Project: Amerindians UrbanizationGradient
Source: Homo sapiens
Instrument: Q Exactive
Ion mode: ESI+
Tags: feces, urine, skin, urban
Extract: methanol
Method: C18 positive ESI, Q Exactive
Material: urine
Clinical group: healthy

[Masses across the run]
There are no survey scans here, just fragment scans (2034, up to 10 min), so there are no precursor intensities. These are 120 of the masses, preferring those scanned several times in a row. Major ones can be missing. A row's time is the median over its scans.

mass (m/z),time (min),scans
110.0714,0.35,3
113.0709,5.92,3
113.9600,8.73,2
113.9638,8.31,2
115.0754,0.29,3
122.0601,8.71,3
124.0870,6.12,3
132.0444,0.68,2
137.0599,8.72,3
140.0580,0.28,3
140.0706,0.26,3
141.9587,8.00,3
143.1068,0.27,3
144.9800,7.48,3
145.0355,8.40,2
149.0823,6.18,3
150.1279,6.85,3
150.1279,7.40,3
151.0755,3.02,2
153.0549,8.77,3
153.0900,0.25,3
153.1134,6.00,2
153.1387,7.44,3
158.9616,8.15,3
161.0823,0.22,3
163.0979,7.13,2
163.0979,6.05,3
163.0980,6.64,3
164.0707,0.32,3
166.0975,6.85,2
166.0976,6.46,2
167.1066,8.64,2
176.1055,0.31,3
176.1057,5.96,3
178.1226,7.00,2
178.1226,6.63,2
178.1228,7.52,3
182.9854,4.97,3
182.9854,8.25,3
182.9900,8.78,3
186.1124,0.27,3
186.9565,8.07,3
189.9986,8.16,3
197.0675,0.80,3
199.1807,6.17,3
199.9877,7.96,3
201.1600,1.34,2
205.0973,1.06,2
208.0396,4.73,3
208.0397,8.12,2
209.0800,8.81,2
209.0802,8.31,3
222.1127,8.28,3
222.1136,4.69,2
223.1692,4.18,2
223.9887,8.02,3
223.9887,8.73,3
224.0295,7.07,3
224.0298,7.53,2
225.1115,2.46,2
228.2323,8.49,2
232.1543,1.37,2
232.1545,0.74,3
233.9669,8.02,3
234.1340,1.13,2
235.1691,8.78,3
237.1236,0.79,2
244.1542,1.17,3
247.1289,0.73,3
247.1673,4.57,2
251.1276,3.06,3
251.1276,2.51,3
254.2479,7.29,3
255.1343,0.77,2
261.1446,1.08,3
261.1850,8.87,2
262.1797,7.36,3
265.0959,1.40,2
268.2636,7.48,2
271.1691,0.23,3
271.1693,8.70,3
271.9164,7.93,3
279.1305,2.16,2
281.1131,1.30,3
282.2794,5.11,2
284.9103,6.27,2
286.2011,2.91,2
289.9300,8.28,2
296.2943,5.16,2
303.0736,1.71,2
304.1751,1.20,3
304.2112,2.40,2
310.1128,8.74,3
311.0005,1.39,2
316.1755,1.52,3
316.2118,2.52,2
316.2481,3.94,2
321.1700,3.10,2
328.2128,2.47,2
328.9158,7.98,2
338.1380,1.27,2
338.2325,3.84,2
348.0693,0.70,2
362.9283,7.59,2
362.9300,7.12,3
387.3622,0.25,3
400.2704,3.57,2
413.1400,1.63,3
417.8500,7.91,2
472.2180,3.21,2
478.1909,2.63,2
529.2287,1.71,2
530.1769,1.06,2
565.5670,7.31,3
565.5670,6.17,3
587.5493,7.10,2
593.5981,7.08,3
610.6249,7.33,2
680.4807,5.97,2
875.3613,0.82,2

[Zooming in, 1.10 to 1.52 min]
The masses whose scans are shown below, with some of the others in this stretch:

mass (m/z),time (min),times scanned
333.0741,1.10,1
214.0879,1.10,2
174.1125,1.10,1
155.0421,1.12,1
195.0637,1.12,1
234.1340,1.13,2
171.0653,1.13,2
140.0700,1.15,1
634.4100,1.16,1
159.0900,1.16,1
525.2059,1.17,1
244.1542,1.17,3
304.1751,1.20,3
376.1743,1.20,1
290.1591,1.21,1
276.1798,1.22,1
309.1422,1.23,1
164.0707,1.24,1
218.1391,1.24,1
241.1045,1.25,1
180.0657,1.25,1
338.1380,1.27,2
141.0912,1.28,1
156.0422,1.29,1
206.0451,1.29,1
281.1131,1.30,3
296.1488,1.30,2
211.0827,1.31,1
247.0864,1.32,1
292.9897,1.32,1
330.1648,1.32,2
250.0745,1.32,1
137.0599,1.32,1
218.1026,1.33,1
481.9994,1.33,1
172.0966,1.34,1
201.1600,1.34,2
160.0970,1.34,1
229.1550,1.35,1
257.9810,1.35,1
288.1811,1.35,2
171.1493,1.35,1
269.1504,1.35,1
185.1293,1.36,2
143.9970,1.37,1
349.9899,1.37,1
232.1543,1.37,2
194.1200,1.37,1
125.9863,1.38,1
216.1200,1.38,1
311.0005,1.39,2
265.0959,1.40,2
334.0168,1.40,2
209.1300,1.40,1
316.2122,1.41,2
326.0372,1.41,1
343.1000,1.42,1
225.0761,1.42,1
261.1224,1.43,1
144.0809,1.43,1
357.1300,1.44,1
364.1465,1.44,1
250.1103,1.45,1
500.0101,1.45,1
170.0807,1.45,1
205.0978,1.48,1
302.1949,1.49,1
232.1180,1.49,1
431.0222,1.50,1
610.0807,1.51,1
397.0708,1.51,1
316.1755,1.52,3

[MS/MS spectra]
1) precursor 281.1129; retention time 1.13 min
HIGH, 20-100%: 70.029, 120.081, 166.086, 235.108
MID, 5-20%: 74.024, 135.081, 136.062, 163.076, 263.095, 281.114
[M+H]+ of C13H16N2O5; best candidate, uncertain: beta-aspartyl-phenylalanine, NC(CC(=O)NC(Cc1ccccc1)C(=O)O)C(=O)O.
Peaks:
- 281.114: C13H17N2O5+ precursor
- 235.108: C12H15N2O3+ (loss of CH2O2)
- 166.086: C9H12NO2+
- 163.076: C10H11O2+
- 135.081: C9H11O+
- 120.081: C8H10N+
- 74.024: C2H4NO2+
- 70.029: C3H4NO+
Structure candidates for C13H16N2O5 [M+H]+, most likely first:
- beta-aspartyl-phenylalanine, NC(CC(=O)NC(Cc1ccccc1)C(=O)O)C(=O)O (0.61)
- Asp-Phe, NC(CC(=O)O)C(=O)NC(Cc1ccccc1)C(=O)O (0.05)
- none of these (0.34)

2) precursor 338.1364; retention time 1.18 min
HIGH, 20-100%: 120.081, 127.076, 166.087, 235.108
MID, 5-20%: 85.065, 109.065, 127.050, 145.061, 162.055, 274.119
Ion formula probably C15H20N3O6+. A better scan would help confirm this.
Peaks:
- 274.119: C14H16N3O3+ (loss of CH2O2 + H2O)
- 235.108: C12H15N2O3+
- 166.087: C9H12NO2+
- 162.055: C9H8NO2+
- 145.061: C5H9N2O3+
- 127.076: C7H11O2+
- 127.050: C5H7N2O2+
- 120.081: C8H10N+
- 109.065: C7H9O+
- 85.065: C5H9O+

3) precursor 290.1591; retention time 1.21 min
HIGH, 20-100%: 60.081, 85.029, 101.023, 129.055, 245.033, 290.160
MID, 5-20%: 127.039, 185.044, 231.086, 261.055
Lipid: CAR 6:1;O2 (C13H23NO6, [M+H]+).
Peaks:
- 290.160: C13H24NO6+ precursor
- 231.086: C10H15O6+ (loss of C3H9N)
- 129.055: C6H9O3+
- 127.039: C6H7O3+
- 101.023: C4H5O3+
- 85.029: C4H5O2+
- 60.081: C3H10N+

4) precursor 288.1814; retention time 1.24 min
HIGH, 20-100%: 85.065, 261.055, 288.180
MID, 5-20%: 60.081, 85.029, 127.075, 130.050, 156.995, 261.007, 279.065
Ion C14H26NO5+, likely [M+H]+ of C14H25NO5; structure open.
Peaks:
- 288.180: C14H26NO5+ precursor
- 130.050: C5H8NO3+
- 127.075: C7H11O2+
- 85.065: C5H9O+
- 85.029: C4H5O2+
- 60.081: C3H10N+
Structure candidates for C14H25NO5 [M+H]+, most likely first:
- C[N+](C)(C)CC(CC(=O)[O-])OC(=O)CC1CCCCO1 (in silico) (0.09)
- none of these (0.91)

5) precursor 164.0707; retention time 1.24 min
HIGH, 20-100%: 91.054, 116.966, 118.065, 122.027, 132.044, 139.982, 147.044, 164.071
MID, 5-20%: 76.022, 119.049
Ion formula C9H10NO2+; adduct and structure open.
Peaks:
- 164.071: C9H10NO2+ precursor
- 147.044: C9H7O2+ (loss of NH3)
- 132.044: C8H6NO+ (loss of CH4O)
- 119.049: C8H7O+ (loss of CH3NO)
- 118.065: C8H8N+ (loss of CH2O2)
- 91.054: C7H7+ (loss of C2H3NO2)

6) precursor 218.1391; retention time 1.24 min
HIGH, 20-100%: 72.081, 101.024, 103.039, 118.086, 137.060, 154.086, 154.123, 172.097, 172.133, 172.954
Ion formula C10H20NO4+; adduct and structure open.
Peaks:
- 172.133: C9H18NO2+ (loss of CH2O2)
- 172.097: C8H14NO3+ (loss of C2H6O)
- 154.123: C9H16NO+ (loss of CH2O2 + H2O)
- 154.086: C8H12NO2+
- 137.060: C8H9O2+
- 118.086: C5H12NO2+
- 103.039: C4H7O3+
- 101.024: C4H5O3+
- 72.081: C4H10N+

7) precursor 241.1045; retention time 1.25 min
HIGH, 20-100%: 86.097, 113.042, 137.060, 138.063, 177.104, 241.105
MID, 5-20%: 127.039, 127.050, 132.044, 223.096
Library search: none. No confident formula. By mass alone: 86.097 C5H12N+. Possible markers: 86.097 (leucine or isoleucine immonium).

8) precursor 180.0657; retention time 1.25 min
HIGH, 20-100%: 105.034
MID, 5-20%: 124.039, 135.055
Ion formula C9H10NO3+; adduct and structure open. Class: Benzene and substituted derivatives.
Peaks:
- 124.039: C6H6NO2+ (loss of C3H4O)
- 105.034: C7H5O+ (loss of C2H5NO2)

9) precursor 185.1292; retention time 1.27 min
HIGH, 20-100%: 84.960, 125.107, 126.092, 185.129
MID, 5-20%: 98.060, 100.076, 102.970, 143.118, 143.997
Ion C9H17N2O2+, likely [M+H]+ of C9H16N2O2; structure open.
Peaks:
- 185.129: C9H17N2O2+ precursor
- 143.118: C7H15N2O+ (loss of C2H2O)
- 126.092: C7H12NO+ (loss of C2H5NO)
- 125.107: C7H13N2+ (loss of C2H4O2)
- 100.076: C5H10NO+ (loss of C4H7NO)
- 98.060: C5H8NO+ (loss of C4H9NO)
Structure candidates for C9H16N2O2 [M+H]+, most likely first:
- N-[3-(2-oxopyrrolidin-1-yl)propyl]acetamide, CC(=O)NCCCN1CCCC1=O (0.35)
- none of these (0.65)

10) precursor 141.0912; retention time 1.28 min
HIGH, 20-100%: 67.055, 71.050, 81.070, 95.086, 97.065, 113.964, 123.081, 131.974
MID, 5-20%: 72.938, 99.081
Ion C8H13O2+, likely [M+H]+ of C8H12O2; structure open.
Peaks:
- 123.081: C8H11O+ (loss of H2O)
- 99.081: C6H11O+ (loss of C2H2O)
- 97.065: C6H9O+ (loss of C2H4O)
- 95.086: C7H11+ (loss of CH2O2)
- 81.070: C6H9+ (loss of C2H4O2)
- 71.050: C4H7O+ (loss of C4H6O)
- 67.055: C5H7+ (loss of C3H6O2)

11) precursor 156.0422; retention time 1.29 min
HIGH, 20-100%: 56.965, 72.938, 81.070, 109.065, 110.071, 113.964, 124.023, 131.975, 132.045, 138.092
Ion formula C8H7NNaO+; adduct and structure open. This ion alone may not settle the call. Much of the strong signal is not assigned to this ion.

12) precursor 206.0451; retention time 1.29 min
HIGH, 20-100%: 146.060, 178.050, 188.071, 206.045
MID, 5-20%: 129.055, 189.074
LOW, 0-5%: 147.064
[M+H]+ of C10H7NO4, probably xanthurenic acid, O=C(O)c1cc(O)c2cccc(O)c2n1.
Peaks:
- 206.045: C10H8NO4+ precursor
- 178.050: C9H8NO3+ (loss of CO)
Structure candidates for C10H7NO4 [M+H]+, most likely first:
- xanthurenic acid, O=C(O)c1cc(O)c2cccc(O)c2n1 (0.75)
- none of these (0.25)

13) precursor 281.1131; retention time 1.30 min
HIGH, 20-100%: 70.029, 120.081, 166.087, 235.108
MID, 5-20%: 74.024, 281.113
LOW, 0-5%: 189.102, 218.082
[M+H]+ of C13H16N2O5; best candidate, uncertain: beta-aspartyl-phenylalanine, NC(CC(=O)NC(Cc1ccccc1)C(=O)O)C(=O)O.
Peaks:
- 281.113: C13H17N2O5+ precursor
- 235.108: C12H15N2O3+ (loss of CH2O2)
- 218.082: C12H12NO3+ (loss of CH5NO2)
- 189.102: C11H13N2O+ (loss of C2H4O4)
- 166.087: C9H12NO2+
- 120.081: C8H10N+
- 74.024: C2H4NO2+
- 70.029: C3H4NO+
Structure candidates for C13H16N2O5 [M+H]+, most likely first:
- beta-aspartyl-phenylalanine, NC(CC(=O)NC(Cc1ccccc1)C(=O)O)C(=O)O (0.62)
- Asp-Phe, NC(CC(=O)O)C(=O)NC(Cc1ccccc1)C(=O)O (0.05)
- none of these (0.33)

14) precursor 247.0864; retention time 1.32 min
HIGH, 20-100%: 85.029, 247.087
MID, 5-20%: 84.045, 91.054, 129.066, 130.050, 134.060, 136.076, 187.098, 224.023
Ion formula C16H11N2O+; adduct and structure open. This ion alone may not settle the call.

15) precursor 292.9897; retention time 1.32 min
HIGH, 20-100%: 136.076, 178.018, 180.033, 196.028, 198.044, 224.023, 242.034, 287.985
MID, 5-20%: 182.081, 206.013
Likely calcium adduct ion: CaC10H9N2O4S+.

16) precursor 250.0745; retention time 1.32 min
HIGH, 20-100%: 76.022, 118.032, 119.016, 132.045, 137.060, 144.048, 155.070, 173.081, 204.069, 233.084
Ion C9H16NO5S+, likely [M+H]+ of C9H15NO5S; structure open.
Peaks:
- 204.069: C8H14NO3S+ (loss of CH2O2)
- 173.081: C8H13O4+ (loss of CH3NOS)
- 155.070: C8H11O3+ (loss of CH5NO2S)
- 144.048: C6H10NOS+
- 137.060: C8H9O2+
- 132.045: C8H6NO+
- 119.016: C4H7O2S+
- 118.032: C4H8NOS+
- 76.022: C2H6NS+
Structure candidates for C9H15NO5S [M+H]+, most likely first:
- 3-[(2R)-2-acetamido-2-carboxyethyl]sulfanylbutanoic acid, CC(=O)NC(CSC(C)CC(=O)O)C(=O)O (0.35)
- CC(=O)NC(CSCC(C)C(=O)O)C(=O)O (0.11)
- none of these (0.54)

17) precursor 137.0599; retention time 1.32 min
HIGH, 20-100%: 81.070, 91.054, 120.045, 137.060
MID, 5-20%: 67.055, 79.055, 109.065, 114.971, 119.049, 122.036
Ion C8H9O2+, likely [M+H]+ of C8H8O2; structure open.
Peaks:
- 137.060: C8H9O2+ precursor
- 122.036: C7H6O2+•
- 119.049: C8H7O+ (loss of H2O)
- 109.065: C7H9O+ (loss of CO)
- 91.054: C7H7+ (loss of CH2O2)
- 81.070: C6H9+ (loss of C2O2)
- 79.055: C6H7+ (loss of C2H2O2)
- 67.055: C5H7+ (loss of C3H2O2)
Structure candidates for C8H8O2 [M+H]+, most likely first:
- 4-ethylcyclohexa-3,5-diene-1,2-dione, CCC1=CC(=O)C(=O)C=C1 (0.05)
- 3-ethylcyclohexa-3,5-diene-1,2-dione, CCC1=CC=CC(=O)C1=O (0.05)
- 2,6-Dimethylbenzoquinone, CC1=CC(=O)C=C(C)C1=O (0.04)
- none of these (0.86)

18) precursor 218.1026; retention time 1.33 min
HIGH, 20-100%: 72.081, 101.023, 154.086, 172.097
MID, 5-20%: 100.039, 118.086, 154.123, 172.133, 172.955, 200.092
[M+H]+ of C9H15NO5, probably 2-(3-carboxypropanoylamino)-3-methylbutanoic acid, CC(C)C(NC(=O)CCC(=O)O)C(=O)O.
Peaks:
- 200.092: C9H14NO4+ (loss of H2O)
- 172.097: C8H14NO3+ (loss of CH2O2)
- 154.086: C8H12NO2+ (loss of CH2O2 + H2O)
- 118.086: C5H12NO2+ (*NC(C(=O)O)C(C)C)
- 101.023: C4H5O3+ (*C(=O)CCC(=O)O)
- 100.039: C4H6NO2+
- 72.081: C4H10N+ valine immonium
Structure candidates for C9H15NO5 [M+H]+, most likely first:
- 2-(3-carboxypropanoylamino)-3-methylbutanoic acid, CC(C)C(NC(=O)CCC(=O)O)C(=O)O (0.71)
- none of these (0.29)

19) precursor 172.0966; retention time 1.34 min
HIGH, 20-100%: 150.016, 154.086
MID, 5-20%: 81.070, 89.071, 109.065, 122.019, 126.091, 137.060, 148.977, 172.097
Ion formula C8H14NO3+; adduct and structure open. May be an in-source fragment.
Peaks:
- 172.097: C8H14NO3+ precursor
- 154.086: C8H12NO2+ (loss of H2O)
- 137.060: C8H9O2+ (loss of H2O + NH3)
- 126.091: C7H12NO+ (loss of CH2O2)
- 109.065: C7H9O+ (loss of CH5NO2)
- 81.070: C6H9+ (loss of C2H5NO3)

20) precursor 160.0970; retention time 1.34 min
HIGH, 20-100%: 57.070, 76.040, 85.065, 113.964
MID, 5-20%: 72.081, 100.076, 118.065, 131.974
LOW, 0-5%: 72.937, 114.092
Ion C7H14NO3+, likely [M+H]+ of C7H13NO3; structure open.
Peaks:
- 114.092: C6H12NO+ (loss of CH2O2)
- 100.076: C5H10NO+ (loss of C2H4O2)
- 85.065: C5H9O+ (loss of C2H5NO2)
- 76.040: C2H6NO2+ (loss of C5H8O)
- 72.081: C4H10N+ (loss of C3H4O3)
- 57.070: C4H9+
Structure candidates for C7H13NO3 [M+H]+, most likely first:
- Gly-C5:0, CCCCC(=O)NCC(=O)O (0.30)
- Isovalerylglycine, CC(C)CC(=O)NCC(=O)O (0.15)
- 2-methylbutyrylglycine, CCC(C)C(=O)NCC(=O)O (0.05)
- none of these (0.50)

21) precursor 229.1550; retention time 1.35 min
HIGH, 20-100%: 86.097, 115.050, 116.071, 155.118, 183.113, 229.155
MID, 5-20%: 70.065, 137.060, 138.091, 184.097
Ion C11H21N2O3+, likely [M+H]+ of C11H20N2O3; structure open.
Peaks:
- 229.155: C11H21N2O3+ precursor
- 184.097: C9H14NO3+ (loss of C2H7N)
- 183.113: C9H15N2O2+ (loss of C2H6O)
- 155.118: C8H15N2O+ (loss of C3H6O2)
- 138.091: C8H12NO+ (loss of C3H9NO2)
- 137.060: C8H9O2+
- 116.071: C5H10NO2+
- 115.050: C4H7N2O2+
- 86.097: C5H12N+
- 70.065: C4H8N+

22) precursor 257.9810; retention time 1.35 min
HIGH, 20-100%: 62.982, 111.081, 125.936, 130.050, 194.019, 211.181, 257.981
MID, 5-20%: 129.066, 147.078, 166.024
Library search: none. No confident formula. By mass alone: 166.024 C6H4N3O3+.

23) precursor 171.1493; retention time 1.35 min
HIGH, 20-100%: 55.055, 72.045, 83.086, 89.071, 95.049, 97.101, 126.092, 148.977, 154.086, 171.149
Ion C9H19N2O+, likely [M+H]+ of C9H18N2O; structure open. A better scan would help confirm this.
Peaks:
- 171.149: C9H19N2O+ precursor
- 126.092: C7H12NO+ (loss of C2H7N)
- 97.101: C7H13+ (loss of C2H6N2O)
- 89.071: C3H9N2O+ (loss of C6H10)
- 83.086: C6H11+ (loss of C3H8N2O)
- 72.045: C3H6NO+ (loss of C6H13N)
- 55.055: C4H7+

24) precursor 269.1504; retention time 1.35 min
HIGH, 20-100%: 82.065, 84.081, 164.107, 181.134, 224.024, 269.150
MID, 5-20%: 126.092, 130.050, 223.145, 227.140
Ion C13H21N2O4+, likely [M+H]+ of C13H20N2O4; structure open. Class: Carboxylic acids and derivatives.
Peaks:
- 269.150: C13H21N2O4+ precursor
- 227.140: C11H19N2O3+ (loss of C2H2O)
- 223.145: C12H19N2O2+ (loss of CH2O2)
- 181.134: C10H17N2O+ (loss of C3H4O3)
- 164.107: C10H14NO+
- 130.050: C5H8NO3+
- 126.092: C7H12NO+
- 84.081: C5H10N+
- 82.065: C5H8N+
Structure candidates for C13H20N2O4 [M+H]+, most likely first:
- C#CCCC(=O)NCCCCC(NC(C)=O)C(=O)O (in silico) (0.13)
- CC(=O)NC(CCCCNCc1ccco1)C(=O)O (0.13)
- none of these (0.74)

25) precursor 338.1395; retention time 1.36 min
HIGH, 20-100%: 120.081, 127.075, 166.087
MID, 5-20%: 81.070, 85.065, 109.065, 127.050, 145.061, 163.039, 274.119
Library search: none. No confident formula. By mass alone: 145.061 C5H9N2O3+, 127.050 C5H7N2O2+, 120.081 C8H10N+, 109.065 C7H9O+, 85.065 C5H9O+, 81.070 C6H9+. Possible markers: 120.081 (phenylalanine immonium).

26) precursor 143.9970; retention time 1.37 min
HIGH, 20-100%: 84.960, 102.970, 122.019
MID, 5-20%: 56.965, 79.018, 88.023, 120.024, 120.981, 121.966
Reads as inorganic or metal-containing ion.

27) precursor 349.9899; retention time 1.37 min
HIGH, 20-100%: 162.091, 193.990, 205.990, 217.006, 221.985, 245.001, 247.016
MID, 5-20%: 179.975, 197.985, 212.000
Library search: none. Formula candidates: C13H8N3O5S2+, score 0.50. Top candidate: [M+H]+ of C13H7N3O5S2. Under C13H8N3O5S2+: assigned ions: 247.016 C11H7N2O3S+, 197.985 C7H4NO4S+.

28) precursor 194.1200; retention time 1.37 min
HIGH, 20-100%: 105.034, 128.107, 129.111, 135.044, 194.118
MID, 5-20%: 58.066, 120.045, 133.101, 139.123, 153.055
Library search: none. No confident formula. By mass alone: 58.066 C3H8N+.

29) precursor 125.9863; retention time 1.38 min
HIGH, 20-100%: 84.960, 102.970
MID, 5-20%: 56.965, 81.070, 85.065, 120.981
Likely calcium adduct ion: CaC3H4NO2+.

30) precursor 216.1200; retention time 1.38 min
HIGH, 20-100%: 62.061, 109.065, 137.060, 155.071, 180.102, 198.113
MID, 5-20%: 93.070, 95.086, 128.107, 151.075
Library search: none. No confident formula. By mass alone: 62.061 C2H8NO+.

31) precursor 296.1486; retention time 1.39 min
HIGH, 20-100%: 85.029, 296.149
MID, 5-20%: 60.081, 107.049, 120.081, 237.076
Ion formula C15H22NO5+; adduct and structure open.
Peaks:
- 296.149: C15H22NO5+ precursor
- 237.076: C12H13O5+ (loss of C3H9N)
- 120.081: C8H10N+
- 107.049: C7H7O+
- 85.029: C4H5O2+
- 60.081: C3H10N+
Structure candidates for C15H21NO5 [M+H]+, most likely first:
- 4-hydroxyphenylacetoylcarnitine, C[N+](C)(C)CC(CC(=O)[O-])OC(=O)Cc1ccc(O)cc1 (0.28)
- C[N+](C)(C)CC(CC(=O)[O-])OC(=O)Cc1cccc(O)c1 (in silico) (0.03)
- none of these (0.69)

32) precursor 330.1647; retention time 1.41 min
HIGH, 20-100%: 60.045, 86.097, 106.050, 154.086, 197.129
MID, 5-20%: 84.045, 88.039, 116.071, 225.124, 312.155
Ion formula C14H24N3O6+; adduct and structure open.
Peaks:
- 312.155: C14H22N3O5+ (loss of H2O)
- 225.124: C11H17N2O3+
- 197.129: C10H17N2O2+
- 154.086: C8H12NO2+
- 116.071: C5H10NO2+
- 106.050: C3H8NO3+
- 88.039: C3H6NO2+
- 86.097: C5H12N+
- 84.045: C4H6NO+
- 60.045: C2H6NO+
Structure candidates, most likely first:
- Glu-Leu-Ser, CC(C)CC(NC(=O)C(N)CCC(=O)O)C(=O)NC(CO)C(=O)O as [M+H-H2O]+ (0.12)
- CC(C)CC(NC(=O)C1CCC(=O)N1)C(=O)NC(CO)C(=O)O as [M+H]+ (in silico) (0.07)
- Glu-Ile-Ser, CCC(C)C(NC(=O)C(N)CCC(=O)O)C(=O)NC(CO)C(=O)O as [M+H-H2O]+ (0.04)
- none of these (0.77)

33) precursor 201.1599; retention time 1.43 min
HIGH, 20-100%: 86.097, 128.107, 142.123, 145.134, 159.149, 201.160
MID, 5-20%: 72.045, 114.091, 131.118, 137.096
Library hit: CCC(=O)NCCCCCNC(C)=O; C10H20N2O2; [M+H]+.
Peaks:
- 201.160: C10H21N2O2+ precursor
- 159.149: C8H19N2O+ (loss of C2H2O)
- 145.134: C7H17N2O+ (*NCCCCCNC(C)=O)
- 142.123: C8H16NO+ (*CCCCCNC(=O)CC)
- 131.118: C6H15N2O+ (loss of C4H6O)
- 128.107: C7H14NO+ (loss of C3H7NO)
- 114.091: C6H12NO+ (loss of C4H9NO)
- 86.097: C5H12N+
- 72.045: C3H6NO+

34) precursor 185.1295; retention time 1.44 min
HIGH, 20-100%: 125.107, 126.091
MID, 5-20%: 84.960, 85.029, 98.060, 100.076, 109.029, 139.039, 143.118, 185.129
[M+H]+ of C9H16N2O2; best candidate, uncertain: N-[3-(2-oxopyrrolidin-1-yl)propyl]acetamide, CC(=O)NCCCN1CCCC1=O.
Peaks:
- 185.129: C9H17N2O2+ precursor
- 143.118: C7H15N2O+ (loss of C2H2O)
- 126.091: C7H12NO+ (loss of C2H5NO)
- 125.107: C7H13N2+ (loss of C2H4O2)
- 100.076: C5H10NO+ (loss of C4H7NO)
- 98.060: C5H8NO+ (loss of C4H9NO)
- 85.029: C4H5O2+
Structure candidates for C9H16N2O2 [M+H]+, most likely first:
- N-[3-(2-oxopyrrolidin-1-yl)propyl]acetamide, CC(=O)NCCCN1CCCC1=O (0.51)
- none of these (0.49)

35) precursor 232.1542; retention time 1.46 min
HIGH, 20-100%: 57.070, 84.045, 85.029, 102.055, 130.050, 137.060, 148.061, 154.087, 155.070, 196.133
Ion formula C11H22NO4+; adduct and structure open. Class: Carboxylic acids and derivatives.
Peaks:
- 196.133: C11H18NO2+ (loss of 2 H2O)
- 155.070: C8H11O3+
- 154.087: C8H12NO2+
- 148.061: C5H10NO4+ (loss of C6H12)
- 137.060: C8H9O2+
- 130.050: C5H8NO3+
- 102.055: C4H8NO2+
- 85.029: C4H5O2+
- 84.045: C4H6NO+
- 57.070: C4H9+

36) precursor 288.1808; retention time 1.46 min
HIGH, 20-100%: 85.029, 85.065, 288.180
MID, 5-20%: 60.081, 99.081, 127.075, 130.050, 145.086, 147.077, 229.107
Ion C14H26NO5+, likely [M+H]+ of C14H25NO5; structure open.
Peaks:
- 288.180: C14H26NO5+ precursor
- 229.107: C11H17O5+ (loss of C3H9N)
- 145.086: C7H13O3+
- 130.050: C5H8NO3+
- 127.075: C7H11O2+
- 99.081: C6H11O+
- 85.065: C5H9O+
- 85.029: C4H5O2+
- 60.081: C3H10N+
Structure candidates for C14H25NO5 [M+H]+, most likely first:
- C[N+](C)(C)CC(CC(=O)[O-])OC(=O)CC1CCCCO1 (in silico) (0.09)
- none of these (0.91)

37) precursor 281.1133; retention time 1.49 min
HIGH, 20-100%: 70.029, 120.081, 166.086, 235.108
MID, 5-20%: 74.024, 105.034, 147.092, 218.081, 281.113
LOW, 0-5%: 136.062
[M+H]+ of C13H16N2O5; best candidate, uncertain: beta-aspartyl-phenylalanine, NC(CC(=O)NC(Cc1ccccc1)C(=O)O)C(=O)O.
Peaks:
- 281.113: C13H17N2O5+ precursor
- 235.108: C12H15N2O3+ (loss of CH2O2)
- 218.081: C12H12NO3+ (loss of CH5NO2)
- 166.086: C9H12NO2+
- 147.092: C9H11N2+
- 120.081: C8H10N+
- 105.034: C7H5O+
- 74.024: C2H4NO2+
- 70.029: C3H4NO+
Structure candidates for C13H16N2O5 [M+H]+, most likely first:
- beta-aspartyl-phenylalanine, NC(CC(=O)NC(Cc1ccccc1)C(=O)O)C(=O)O (0.60)
- Asp-Phe, NC(CC(=O)O)C(=O)NC(Cc1ccccc1)C(=O)O (0.05)
- none of these (0.35)

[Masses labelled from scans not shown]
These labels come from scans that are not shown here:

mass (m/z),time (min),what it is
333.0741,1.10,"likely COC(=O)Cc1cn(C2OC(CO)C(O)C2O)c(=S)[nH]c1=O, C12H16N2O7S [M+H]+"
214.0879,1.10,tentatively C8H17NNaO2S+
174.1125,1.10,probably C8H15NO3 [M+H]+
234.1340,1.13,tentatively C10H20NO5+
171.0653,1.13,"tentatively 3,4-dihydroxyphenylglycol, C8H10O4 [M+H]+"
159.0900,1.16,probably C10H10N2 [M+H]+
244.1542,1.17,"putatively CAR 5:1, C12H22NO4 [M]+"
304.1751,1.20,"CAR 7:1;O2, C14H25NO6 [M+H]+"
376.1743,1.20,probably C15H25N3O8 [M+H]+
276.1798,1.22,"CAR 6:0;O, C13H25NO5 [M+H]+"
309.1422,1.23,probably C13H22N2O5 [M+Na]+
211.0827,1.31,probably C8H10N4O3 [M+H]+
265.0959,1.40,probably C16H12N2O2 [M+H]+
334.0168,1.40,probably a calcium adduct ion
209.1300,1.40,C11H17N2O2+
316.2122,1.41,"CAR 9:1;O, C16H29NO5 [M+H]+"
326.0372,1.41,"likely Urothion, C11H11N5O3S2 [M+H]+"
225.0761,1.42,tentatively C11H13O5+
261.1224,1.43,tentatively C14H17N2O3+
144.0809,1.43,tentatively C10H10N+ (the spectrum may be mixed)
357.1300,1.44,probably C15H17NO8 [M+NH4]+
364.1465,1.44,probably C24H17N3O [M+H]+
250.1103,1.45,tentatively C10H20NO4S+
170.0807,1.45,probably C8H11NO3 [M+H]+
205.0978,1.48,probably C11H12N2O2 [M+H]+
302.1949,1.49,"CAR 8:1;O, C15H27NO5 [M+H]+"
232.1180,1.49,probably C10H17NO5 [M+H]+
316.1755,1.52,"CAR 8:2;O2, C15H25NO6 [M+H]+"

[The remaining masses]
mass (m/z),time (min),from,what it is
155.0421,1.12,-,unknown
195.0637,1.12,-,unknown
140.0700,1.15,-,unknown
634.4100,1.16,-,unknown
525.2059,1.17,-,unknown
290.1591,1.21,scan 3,"CAR 6:1;O2, C13H23NO6 [M+H]+"
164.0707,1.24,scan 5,C9H10NO2+
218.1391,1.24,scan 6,C10H20NO4+
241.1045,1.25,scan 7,unknown
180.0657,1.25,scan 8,C9H10NO3+
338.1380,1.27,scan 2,tentatively C15H20N3O6+
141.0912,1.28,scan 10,probably C8H12O2 [M+H]+
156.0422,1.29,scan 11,probably C8H7NNaO+ (the spectrum may be mixed)
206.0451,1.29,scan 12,"likely xanthurenic acid, C10H7NO4 [M+H]+"
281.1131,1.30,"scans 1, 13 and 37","tentatively beta-aspartyl-phenylalanine, C13H16N2O5 [M+H]+"
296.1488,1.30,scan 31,C15H22NO5+
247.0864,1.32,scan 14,probably C16H11N2O+
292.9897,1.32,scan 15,probably a calcium adduct ion
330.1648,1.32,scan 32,C14H24N3O6+
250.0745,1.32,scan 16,probably C9H15NO5S [M+H]+
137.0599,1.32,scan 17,probably C8H8O2 [M+H]+
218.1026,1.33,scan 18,"likely 2-(3-carboxypropanoylamino)-3-methylbutanoic acid, C9H15NO5 [M+H]+"
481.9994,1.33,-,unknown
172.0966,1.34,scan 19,C8H14NO3+
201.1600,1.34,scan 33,"putatively CCC(=O)NCCCCCNC(C)=O, C10H20N2O2 [M+H]+"
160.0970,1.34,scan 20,probably C7H13NO3 [M+H]+
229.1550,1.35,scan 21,probably C11H20N2O3 [M+H]+
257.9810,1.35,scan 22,unknown
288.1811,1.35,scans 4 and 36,probably C14H25NO5 [M+H]+
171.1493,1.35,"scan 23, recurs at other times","probably C9H18N2O [M+H]+ (perhaps background, or a peak's tail)"
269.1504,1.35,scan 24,probably C13H20N2O4 [M+H]+
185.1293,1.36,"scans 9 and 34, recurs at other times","tentatively N-[3-(2-oxopyrrolidin-1-yl)propyl]acetamide, C9H16N2O2 [M+H]+ (perhaps background, or a peak's tail)"
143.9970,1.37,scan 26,probably an inorganic or metal-containing ion
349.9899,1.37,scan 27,unknown
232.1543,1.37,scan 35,C11H22NO4+
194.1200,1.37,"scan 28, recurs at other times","unknown (perhaps background, or a peak's tail)"
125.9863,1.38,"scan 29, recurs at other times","probably a calcium adduct ion (perhaps background, or a peak's tail)"
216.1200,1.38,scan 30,unknown
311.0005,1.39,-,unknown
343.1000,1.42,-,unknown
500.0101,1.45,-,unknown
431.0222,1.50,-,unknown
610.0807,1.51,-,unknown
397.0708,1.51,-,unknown